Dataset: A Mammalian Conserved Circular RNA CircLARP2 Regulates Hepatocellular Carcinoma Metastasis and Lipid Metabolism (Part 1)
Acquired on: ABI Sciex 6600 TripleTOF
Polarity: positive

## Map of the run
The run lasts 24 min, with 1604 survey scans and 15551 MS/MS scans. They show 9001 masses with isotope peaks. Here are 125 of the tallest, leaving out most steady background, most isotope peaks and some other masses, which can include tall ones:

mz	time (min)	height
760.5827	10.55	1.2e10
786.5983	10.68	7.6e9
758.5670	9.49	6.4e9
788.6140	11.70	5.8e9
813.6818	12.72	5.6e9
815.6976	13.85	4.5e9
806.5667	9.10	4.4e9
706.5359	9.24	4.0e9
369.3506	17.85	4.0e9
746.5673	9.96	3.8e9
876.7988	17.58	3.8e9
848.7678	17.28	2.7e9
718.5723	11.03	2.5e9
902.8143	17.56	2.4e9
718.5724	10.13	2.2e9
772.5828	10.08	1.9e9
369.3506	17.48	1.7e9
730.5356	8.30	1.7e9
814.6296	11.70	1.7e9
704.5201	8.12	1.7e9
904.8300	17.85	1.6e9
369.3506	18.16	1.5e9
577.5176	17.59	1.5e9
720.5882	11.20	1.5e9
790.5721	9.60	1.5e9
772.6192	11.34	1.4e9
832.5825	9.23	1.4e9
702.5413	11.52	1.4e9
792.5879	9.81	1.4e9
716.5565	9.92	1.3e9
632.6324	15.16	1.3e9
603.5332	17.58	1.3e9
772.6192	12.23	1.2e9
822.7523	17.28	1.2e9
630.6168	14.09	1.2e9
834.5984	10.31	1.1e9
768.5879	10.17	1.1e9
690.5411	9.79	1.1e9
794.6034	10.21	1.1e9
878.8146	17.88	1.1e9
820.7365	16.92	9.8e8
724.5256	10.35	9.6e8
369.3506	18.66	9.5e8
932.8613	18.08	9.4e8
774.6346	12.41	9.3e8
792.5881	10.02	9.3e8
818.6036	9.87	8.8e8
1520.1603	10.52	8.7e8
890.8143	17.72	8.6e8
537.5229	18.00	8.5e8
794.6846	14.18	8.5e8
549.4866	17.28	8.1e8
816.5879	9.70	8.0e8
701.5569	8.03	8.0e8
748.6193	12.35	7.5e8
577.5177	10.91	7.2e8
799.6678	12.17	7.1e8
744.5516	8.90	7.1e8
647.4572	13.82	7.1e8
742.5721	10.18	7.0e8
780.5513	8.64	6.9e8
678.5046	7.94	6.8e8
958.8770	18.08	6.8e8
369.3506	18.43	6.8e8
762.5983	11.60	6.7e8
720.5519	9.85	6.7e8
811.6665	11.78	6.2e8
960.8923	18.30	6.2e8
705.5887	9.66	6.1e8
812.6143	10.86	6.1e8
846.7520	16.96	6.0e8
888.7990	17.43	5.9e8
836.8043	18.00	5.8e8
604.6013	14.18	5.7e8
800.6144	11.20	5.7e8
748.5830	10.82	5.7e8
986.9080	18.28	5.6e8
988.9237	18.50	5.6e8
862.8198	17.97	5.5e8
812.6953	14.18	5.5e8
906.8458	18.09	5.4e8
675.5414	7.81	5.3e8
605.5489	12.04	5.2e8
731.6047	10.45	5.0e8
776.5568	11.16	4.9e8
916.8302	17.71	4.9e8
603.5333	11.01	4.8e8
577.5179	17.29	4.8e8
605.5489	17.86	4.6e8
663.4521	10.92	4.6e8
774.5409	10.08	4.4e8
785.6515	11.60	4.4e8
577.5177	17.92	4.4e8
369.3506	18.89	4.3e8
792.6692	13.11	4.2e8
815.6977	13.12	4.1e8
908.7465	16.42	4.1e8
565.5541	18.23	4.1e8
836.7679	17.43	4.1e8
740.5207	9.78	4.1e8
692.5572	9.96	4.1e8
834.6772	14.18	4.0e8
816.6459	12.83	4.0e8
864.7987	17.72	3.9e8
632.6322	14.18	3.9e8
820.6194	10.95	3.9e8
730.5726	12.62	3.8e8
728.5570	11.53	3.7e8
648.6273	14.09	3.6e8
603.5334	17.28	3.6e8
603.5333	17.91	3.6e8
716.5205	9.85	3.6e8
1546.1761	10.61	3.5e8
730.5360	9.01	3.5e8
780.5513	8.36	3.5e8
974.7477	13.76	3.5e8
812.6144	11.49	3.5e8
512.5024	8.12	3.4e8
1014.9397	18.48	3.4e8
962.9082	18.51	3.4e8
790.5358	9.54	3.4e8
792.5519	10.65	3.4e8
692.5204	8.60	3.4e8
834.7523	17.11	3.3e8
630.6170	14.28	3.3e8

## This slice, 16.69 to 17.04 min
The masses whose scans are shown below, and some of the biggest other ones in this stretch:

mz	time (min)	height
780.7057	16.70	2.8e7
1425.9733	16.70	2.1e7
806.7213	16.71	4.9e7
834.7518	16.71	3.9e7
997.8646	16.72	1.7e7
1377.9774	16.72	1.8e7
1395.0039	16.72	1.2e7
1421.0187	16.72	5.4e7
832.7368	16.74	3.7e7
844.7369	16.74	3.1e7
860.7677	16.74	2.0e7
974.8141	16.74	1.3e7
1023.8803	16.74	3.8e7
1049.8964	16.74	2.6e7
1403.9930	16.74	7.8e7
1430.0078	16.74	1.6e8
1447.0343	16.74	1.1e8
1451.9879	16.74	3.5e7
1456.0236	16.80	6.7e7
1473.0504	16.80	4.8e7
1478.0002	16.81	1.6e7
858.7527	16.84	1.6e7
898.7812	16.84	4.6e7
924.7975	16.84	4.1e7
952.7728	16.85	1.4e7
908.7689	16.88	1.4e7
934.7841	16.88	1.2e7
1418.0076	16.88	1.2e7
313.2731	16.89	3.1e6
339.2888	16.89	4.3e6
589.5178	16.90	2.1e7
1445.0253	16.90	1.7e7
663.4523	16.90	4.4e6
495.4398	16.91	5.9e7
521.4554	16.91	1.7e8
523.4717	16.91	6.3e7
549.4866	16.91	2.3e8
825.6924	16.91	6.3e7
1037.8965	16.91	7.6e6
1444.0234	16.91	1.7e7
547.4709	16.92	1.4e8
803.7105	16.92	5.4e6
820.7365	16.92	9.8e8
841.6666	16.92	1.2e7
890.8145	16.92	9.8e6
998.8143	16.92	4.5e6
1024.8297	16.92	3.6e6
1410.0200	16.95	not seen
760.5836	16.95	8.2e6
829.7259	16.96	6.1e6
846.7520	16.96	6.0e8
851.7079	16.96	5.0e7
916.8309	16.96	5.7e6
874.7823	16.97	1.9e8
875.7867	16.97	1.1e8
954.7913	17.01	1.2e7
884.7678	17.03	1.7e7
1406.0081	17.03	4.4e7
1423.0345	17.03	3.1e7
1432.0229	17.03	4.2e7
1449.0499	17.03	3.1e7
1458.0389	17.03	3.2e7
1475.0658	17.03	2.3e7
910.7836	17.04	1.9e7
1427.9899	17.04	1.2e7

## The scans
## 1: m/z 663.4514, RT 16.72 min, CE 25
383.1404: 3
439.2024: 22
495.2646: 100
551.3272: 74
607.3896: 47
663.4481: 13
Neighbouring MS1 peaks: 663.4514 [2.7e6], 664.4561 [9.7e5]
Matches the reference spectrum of Tris(2,4-di-tert-butylphenyl)phosphate. Formula C42H63O4P, ion [M+H]+, structure CC(C)(C)c1ccc(OP(=O)(Oc2ccc(C(C)(C)C)cc2C(C)(C)C)Oc2ccc(C(C)(C)C)cc2C(C)(C)C)c(C(C)(C)C)c1. Belongs to Organic acids and derivatives > Organic phosphoric acids and derivatives.

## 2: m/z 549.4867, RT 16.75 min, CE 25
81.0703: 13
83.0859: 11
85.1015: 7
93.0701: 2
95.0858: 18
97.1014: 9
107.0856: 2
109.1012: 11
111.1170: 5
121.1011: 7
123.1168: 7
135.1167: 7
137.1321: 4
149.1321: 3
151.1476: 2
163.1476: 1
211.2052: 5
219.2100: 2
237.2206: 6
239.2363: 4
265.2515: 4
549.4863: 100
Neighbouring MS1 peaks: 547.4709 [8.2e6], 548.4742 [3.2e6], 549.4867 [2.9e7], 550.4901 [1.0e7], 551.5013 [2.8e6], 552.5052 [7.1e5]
Ion formula C35H65O4+; adduct and structure open. Likely class: Glycerolipids.

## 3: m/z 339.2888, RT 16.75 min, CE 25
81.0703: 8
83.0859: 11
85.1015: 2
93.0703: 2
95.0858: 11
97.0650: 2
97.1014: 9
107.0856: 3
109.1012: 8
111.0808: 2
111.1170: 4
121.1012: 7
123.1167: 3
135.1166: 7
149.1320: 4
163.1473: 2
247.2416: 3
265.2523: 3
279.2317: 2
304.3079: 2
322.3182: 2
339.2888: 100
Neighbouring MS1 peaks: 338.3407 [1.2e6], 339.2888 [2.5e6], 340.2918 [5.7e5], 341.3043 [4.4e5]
Ion formula C21H39O3+; adduct and structure open. Likely class: Glycerolipids. May be an in-source fragment.

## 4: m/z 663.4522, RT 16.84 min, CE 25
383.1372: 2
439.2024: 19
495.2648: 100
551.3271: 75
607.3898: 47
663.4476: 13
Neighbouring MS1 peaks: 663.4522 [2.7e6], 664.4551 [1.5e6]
Putatively Tris(2,4-di-tert-butylphenyl)phosphate (C42H63O4P, [M+H]+): CC(C)(C)c1ccc(OP(=O)(Oc2ccc(C(C)(C)C)cc2C(C)(C)C)Oc2ccc(C(C)(C)C)cc2C(C)(C)C)c(C(C)(C)C)c1. (Organic acids and derivatives > Organic phosphoric acids and derivatives)

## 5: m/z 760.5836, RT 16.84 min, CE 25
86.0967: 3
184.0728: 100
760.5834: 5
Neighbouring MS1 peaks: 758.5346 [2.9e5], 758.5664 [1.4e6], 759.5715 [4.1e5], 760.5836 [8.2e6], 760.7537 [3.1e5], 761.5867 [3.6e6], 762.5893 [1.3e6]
Ion C42H83NO8P+, likely [M+H]+ of C42H82NO8P; structure open.

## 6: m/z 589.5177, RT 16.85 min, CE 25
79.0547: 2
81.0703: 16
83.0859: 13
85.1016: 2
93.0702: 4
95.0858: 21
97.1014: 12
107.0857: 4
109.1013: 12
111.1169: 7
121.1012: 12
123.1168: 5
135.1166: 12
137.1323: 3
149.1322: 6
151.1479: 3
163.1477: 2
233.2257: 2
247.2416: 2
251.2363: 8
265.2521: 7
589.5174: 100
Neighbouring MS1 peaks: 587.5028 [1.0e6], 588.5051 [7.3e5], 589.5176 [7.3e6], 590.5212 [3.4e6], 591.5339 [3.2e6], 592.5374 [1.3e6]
Ion formula C38H69O4+; adduct and structure open. Likely class: Glycerolipids.

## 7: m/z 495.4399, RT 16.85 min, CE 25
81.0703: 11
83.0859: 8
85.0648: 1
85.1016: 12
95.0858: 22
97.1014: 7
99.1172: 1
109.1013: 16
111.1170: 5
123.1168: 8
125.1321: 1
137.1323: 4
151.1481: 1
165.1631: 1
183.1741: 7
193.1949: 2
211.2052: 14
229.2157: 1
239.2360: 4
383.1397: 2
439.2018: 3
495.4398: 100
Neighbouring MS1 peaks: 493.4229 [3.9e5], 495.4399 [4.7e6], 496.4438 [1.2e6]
Ion formula probably C31H59O4+.

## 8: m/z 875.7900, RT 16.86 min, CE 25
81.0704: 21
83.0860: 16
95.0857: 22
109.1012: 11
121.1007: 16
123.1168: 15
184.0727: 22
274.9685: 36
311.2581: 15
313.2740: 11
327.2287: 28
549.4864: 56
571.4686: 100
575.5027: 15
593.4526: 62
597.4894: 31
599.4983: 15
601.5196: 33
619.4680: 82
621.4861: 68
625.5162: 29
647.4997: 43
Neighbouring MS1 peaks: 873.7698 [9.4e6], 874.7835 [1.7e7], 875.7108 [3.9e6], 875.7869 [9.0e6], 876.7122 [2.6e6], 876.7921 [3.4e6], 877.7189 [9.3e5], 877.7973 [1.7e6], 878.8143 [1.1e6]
Ion formula probably C55H104NO6+. What was isolated is the M+1 isotope of that ion.

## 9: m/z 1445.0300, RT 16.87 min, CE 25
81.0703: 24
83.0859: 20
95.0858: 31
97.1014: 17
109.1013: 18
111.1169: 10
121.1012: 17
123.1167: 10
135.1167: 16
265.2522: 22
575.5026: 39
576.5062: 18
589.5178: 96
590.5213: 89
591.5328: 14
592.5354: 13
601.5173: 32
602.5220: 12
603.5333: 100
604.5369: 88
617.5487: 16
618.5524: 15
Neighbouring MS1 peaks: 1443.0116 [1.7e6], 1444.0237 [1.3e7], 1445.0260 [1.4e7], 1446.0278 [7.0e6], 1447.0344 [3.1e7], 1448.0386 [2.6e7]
Fragments with one fitting formula: 109.1013 C8H13+, 97.1014 C7H13+, 95.0858 C7H11+, 83.0859 C6H11+, 81.0703 C6H9+.

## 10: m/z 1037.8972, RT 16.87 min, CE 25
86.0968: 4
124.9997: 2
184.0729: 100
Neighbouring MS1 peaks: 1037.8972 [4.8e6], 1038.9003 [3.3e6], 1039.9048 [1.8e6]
[M+H]+ of C62H121N2O7P; a weak lead is CCCCCCCCC=CCCCCCCCCCCCC(=O)NC(COP(=O)([O-])OCC[N+](C)(C)C)C(C=CCCCCCCCCCCCC)OC(=O)CCCCCCCCCCCCCCCCC or something close to it.

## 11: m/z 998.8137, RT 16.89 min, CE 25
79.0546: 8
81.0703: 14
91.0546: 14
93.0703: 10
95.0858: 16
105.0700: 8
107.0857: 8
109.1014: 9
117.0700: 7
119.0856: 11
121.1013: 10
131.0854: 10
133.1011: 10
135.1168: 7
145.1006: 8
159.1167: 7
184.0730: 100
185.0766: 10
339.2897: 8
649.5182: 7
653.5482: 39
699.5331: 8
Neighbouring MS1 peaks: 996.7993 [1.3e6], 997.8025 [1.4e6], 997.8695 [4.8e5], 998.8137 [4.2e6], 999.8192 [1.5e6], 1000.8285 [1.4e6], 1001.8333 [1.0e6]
Lipid: TG 62:11 (C65H104O6, [M+NH4]+).

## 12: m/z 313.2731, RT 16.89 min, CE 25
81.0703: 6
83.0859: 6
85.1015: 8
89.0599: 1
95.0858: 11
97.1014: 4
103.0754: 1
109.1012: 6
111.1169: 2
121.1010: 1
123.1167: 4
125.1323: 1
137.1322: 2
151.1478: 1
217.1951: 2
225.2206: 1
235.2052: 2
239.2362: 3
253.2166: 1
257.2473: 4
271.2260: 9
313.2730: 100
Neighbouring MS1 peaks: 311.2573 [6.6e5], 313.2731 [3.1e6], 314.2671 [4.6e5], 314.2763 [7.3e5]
Ion formula C19H37O3+; adduct and structure open. May be an in-source fragment.

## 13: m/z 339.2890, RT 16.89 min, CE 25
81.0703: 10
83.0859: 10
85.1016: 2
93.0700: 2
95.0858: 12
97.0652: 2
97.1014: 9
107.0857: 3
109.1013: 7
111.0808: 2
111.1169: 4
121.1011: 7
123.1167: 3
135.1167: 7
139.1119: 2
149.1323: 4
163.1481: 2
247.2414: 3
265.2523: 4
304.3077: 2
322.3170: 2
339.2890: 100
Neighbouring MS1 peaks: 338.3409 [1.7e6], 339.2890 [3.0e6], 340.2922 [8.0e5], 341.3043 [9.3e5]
Ion formula C21H39O3+; adduct and structure open. Likely class: Glycerolipids. May be an in-source fragment.

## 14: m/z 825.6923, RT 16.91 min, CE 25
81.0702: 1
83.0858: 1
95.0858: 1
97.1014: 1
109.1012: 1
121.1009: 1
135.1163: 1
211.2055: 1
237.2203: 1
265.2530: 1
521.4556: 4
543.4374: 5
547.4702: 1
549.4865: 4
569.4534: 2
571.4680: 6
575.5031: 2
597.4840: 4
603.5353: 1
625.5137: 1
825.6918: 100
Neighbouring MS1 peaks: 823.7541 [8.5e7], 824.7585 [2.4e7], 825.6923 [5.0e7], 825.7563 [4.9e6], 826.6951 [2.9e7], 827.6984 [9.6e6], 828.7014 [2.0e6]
Ion formula C51H94NaO6+; adduct and structure open. Likely class: Glycerolipids.

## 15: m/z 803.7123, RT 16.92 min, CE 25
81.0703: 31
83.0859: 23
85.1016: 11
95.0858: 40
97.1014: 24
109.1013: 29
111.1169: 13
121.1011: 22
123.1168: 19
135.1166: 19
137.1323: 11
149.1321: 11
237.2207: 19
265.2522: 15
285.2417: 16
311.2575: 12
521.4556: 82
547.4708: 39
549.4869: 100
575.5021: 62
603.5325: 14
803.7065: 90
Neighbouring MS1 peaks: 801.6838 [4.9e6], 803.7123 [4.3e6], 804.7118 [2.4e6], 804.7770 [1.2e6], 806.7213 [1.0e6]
Elutes with scan 14, and together they fit one molecule, C51H94O6, as [M+Na]+ there and [M+H]+ here. Without that clue: Fragments with one fitting formula: 109.1013 C8H13+, 97.1014 C7H13+, 95.0858 C7H11+, 83.0859 C6H11+, 81.0703 C6H9+.

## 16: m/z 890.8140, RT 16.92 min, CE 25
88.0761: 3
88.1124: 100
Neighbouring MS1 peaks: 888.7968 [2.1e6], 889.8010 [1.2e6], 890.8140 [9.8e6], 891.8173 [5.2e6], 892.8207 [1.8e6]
Ion formula probably C56H108NO6+.

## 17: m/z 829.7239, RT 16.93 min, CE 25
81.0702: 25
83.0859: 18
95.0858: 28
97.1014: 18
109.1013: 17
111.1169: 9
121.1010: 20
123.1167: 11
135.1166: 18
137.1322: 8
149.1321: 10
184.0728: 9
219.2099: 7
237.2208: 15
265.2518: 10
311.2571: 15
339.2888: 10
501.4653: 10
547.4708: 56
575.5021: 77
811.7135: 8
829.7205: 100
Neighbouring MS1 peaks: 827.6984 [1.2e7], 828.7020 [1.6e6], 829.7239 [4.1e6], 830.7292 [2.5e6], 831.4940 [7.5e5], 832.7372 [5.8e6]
Fragments with one fitting formula: 135.1166 C10H15+, 121.1010 C9H13+, 95.0858 C7H11+, 83.0859 C6H11+, 81.0702 C6H9+.

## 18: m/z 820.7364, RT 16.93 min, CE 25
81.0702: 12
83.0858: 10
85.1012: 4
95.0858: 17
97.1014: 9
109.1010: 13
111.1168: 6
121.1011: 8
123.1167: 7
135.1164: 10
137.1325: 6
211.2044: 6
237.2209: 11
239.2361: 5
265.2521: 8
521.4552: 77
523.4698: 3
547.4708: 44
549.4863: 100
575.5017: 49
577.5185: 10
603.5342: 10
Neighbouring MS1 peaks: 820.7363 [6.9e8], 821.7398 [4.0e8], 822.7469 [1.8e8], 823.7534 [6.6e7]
Appears at about the same time as scan 14, and together they fit one molecule, C51H94O6, as [M+Na]+ there and [M+NH4]+ here. [M+NH4]+ of TG 48:2, C51H94O6 (rule-based lipid annotation).

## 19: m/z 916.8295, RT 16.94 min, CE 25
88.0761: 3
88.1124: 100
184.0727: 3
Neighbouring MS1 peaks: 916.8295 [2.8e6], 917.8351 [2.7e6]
Ion formula C58H110NO6+; adduct and structure open.

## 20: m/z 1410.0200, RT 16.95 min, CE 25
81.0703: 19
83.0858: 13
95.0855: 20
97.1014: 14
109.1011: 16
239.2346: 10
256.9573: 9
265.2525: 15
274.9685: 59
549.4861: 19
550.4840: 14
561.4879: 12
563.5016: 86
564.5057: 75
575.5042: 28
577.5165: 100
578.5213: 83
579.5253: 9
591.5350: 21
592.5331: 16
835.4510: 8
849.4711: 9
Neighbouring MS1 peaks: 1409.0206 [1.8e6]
Fragments with one fitting formula: 109.1011 C8H13+, 97.1014 C7H13+, 95.0855 C7H11+, 83.0858 C6H11+, 81.0703 C6H9+.

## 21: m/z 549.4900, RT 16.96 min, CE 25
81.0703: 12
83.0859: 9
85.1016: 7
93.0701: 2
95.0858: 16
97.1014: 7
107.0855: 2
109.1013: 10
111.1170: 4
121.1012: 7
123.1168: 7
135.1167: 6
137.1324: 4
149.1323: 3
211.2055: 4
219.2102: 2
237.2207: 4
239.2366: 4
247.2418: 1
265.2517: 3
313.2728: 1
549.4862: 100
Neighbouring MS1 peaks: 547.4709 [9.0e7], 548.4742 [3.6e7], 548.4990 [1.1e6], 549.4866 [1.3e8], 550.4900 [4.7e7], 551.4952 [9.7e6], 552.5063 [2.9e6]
Fragments with one fitting formula: 109.1013 C8H13+, 97.1014 C7H13+, 95.0858 C7H11+, 83.0859 C6H11+, 81.0703 C6H9+.

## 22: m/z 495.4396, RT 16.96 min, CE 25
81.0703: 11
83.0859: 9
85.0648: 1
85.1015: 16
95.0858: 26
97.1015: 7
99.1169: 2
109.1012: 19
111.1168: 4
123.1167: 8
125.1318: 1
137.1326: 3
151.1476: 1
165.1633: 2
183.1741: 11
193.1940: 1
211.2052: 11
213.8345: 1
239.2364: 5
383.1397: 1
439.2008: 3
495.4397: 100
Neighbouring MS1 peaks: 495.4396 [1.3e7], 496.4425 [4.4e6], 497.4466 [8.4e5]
Ion formula probably C31H59O4+.

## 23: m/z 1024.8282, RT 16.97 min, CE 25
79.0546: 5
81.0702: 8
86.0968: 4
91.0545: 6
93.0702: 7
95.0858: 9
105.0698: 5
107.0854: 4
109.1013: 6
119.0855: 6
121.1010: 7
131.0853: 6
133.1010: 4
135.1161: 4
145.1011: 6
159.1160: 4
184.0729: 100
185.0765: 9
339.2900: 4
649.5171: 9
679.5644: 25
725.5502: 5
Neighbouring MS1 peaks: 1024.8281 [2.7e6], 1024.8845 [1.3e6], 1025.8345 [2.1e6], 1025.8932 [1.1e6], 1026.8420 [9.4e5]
Formula only (level 4): C67H106O6, [M+NH4]+.

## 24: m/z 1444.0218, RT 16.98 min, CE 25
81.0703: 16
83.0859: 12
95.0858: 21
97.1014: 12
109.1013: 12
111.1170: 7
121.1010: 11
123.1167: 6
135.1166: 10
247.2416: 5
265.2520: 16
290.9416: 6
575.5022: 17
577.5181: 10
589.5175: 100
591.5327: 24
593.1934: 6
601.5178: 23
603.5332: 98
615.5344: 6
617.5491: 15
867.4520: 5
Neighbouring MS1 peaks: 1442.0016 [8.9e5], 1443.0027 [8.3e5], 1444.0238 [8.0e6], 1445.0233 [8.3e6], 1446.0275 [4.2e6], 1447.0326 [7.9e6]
Fragments with one fitting formula: 109.1013 C8H13+, 97.1014 C7H13+, 95.0858 C7H11+, 83.0859 C6H11+, 81.0703 C6H9+.

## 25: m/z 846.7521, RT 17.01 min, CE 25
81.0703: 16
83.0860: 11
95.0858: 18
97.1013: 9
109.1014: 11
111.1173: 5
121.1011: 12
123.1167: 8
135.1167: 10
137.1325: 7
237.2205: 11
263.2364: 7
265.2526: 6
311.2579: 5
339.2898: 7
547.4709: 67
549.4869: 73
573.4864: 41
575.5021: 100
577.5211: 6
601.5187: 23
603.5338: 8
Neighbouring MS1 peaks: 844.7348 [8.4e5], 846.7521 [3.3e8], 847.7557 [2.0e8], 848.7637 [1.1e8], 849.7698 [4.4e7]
Level 3: TG 50:3 | C53H96O6 | [M+NH4]+.

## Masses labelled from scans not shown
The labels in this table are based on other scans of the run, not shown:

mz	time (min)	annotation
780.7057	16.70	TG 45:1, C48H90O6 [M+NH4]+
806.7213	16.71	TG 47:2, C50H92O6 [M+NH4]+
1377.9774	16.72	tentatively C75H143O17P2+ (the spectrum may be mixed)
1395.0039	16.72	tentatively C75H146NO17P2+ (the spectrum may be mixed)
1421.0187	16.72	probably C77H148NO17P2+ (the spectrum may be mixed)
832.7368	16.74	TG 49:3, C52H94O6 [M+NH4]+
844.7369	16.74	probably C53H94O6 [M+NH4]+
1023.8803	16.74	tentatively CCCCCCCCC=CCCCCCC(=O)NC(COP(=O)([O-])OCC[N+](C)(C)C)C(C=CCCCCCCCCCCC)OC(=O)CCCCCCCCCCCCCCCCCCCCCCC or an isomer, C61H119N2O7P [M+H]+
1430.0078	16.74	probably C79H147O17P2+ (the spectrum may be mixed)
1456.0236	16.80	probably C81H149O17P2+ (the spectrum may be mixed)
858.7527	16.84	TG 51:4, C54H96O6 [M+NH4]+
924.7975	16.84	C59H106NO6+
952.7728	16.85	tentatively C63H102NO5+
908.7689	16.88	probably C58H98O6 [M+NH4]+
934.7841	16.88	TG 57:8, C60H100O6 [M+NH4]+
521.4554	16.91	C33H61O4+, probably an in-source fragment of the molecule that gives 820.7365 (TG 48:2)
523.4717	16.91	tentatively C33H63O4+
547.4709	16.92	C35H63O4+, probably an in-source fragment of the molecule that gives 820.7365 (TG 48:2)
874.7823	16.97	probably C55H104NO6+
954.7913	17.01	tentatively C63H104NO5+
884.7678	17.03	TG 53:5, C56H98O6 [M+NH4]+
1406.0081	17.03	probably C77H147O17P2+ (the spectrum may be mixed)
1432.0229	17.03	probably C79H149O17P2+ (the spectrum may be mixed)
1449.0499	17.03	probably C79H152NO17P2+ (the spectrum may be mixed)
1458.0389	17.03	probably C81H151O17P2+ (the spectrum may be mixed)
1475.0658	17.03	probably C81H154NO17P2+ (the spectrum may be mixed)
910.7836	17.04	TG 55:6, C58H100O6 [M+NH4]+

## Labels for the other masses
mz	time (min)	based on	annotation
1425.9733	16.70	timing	probably [M+Na]+ of the molecule that gives 1421.0187 (C77H144O17P2)
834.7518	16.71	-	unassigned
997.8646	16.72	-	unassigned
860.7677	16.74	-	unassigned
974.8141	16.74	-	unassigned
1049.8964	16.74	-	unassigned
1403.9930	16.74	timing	probably [M+H]+ of the molecule that gives 1421.0187 (C77H144O17P2)
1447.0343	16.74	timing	probably [M+NH4]+ of the molecule that gives 1430.0078 (C79H146O17P2)
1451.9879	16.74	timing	probably [M+Na]+ of the molecule that gives 1430.0078 (C79H146O17P2)
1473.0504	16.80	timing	probably [M+NH4]+ of the molecule that gives 1456.0236 (C81H148O17P2)
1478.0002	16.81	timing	probably [M+Na]+ of the molecule that gives 1456.0236 (C81H148O17P2)
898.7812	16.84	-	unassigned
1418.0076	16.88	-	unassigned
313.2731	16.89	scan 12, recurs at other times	C19H37O3+ (perhaps background, or a peak's tail)
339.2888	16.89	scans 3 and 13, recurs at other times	C21H39O3+ (perhaps background, or a peak's tail)
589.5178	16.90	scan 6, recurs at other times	C38H69O4+ (perhaps background, or a peak's tail)
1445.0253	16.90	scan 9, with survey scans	probably an isotope peak of 1444.0234
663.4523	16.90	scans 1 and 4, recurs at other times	putatively Tris(2,4-di-tert-butylphenyl)phosphate, C42H63O4P [M+H]+, usually a lab contaminant (perhaps background, or a peak's tail)
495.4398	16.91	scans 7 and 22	tentatively C31H59O4+
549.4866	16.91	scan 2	C35H65O4+
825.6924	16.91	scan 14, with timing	probably [M+Na]+ of the molecule that gives 820.7365 (TG 48:2)
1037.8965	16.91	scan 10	tentatively CCCCCCCCC=CCCCCCCCCCCCC(=O)NC(COP(=O)([O-])OCC[N+](C)(C)C)C(C=CCCCCCCCCCCCC)OC(=O)CCCCCCCCCCCCCCCCC or an isomer, C62H121N2O7P [M+H]+
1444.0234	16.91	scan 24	unassigned
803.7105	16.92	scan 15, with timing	probably [M+H]+ of the molecule that gives 820.7365 (TG 48:2)
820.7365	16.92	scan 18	TG 48:2, C51H94O6 [M+NH4]+
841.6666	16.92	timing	probably [M+K]+ of the molecule that gives 820.7365 (TG 48:2)
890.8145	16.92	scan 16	tentatively C56H108NO6+
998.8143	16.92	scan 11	TG 62:11, C65H104O6 [M+NH4]+
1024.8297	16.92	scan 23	probably C67H106O6 [M+NH4]+
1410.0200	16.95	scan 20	unassigned
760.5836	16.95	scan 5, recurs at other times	probably C42H82NO8P [M+H]+ (perhaps background, or a peak's tail)
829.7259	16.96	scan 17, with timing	probably [M+H]+ of the molecule that gives 846.7520 (TG 50:3)
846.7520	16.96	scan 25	TG 50:3, C53H96O6 [M+NH4]+
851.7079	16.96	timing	probably [M+Na]+ of the molecule that gives 846.7520 (TG 50:3)
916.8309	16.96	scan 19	C58H110NO6+
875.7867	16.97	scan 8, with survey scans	probably an isotope peak of 874.7823
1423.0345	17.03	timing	probably [M+NH4]+ of the molecule that gives 1406.0081 (C77H146O17P2)
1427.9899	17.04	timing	probably [M+Na]+ of the molecule that gives 1406.0081 (C77H146O17P2)

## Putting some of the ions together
- At 16.72 min, 3 masses probably come from one molecule, C77H144O17P2: 1421.0187 [M+NH4]+, 1403.9930 [M+H]+ and 1425.9733 [M+Na]+.
- At 16.74 min, 3 masses probably come from one molecule, C79H146O17P2: 1430.0078 [M+H]+, 1451.9879 [M+Na]+ and 1447.0343 [M+NH4]+.
- At 16.80 min, 3 masses probably come from one molecule, C81H148O17P2: 1456.0236 [M+H]+, 1478.0002 [M+Na]+ and 1473.0504 [M+NH4]+.
- At 16.92 min, 6 masses probably come from one molecule, TG 48:2 (C51H94O6): 820.7365 [M+NH4]+, 803.7105 [M+H]+, 825.6924 [M+Na]+, 841.6666 [M+K]+, 521.4554 fragment and 547.4709 fragment.
- At 16.96 min, 3 masses probably come from one molecule, TG 50:3 (C53H96O6): 846.7520 [M+NH4]+, 829.7259 [M+H]+ and 851.7079 [M+Na]+.
- At 17.03 min, 3 masses probably come from one molecule, C77H146O17P2: 1406.0081 [M+H]+, 1427.9899 [M+Na]+ and 1423.0345 [M+NH4]+.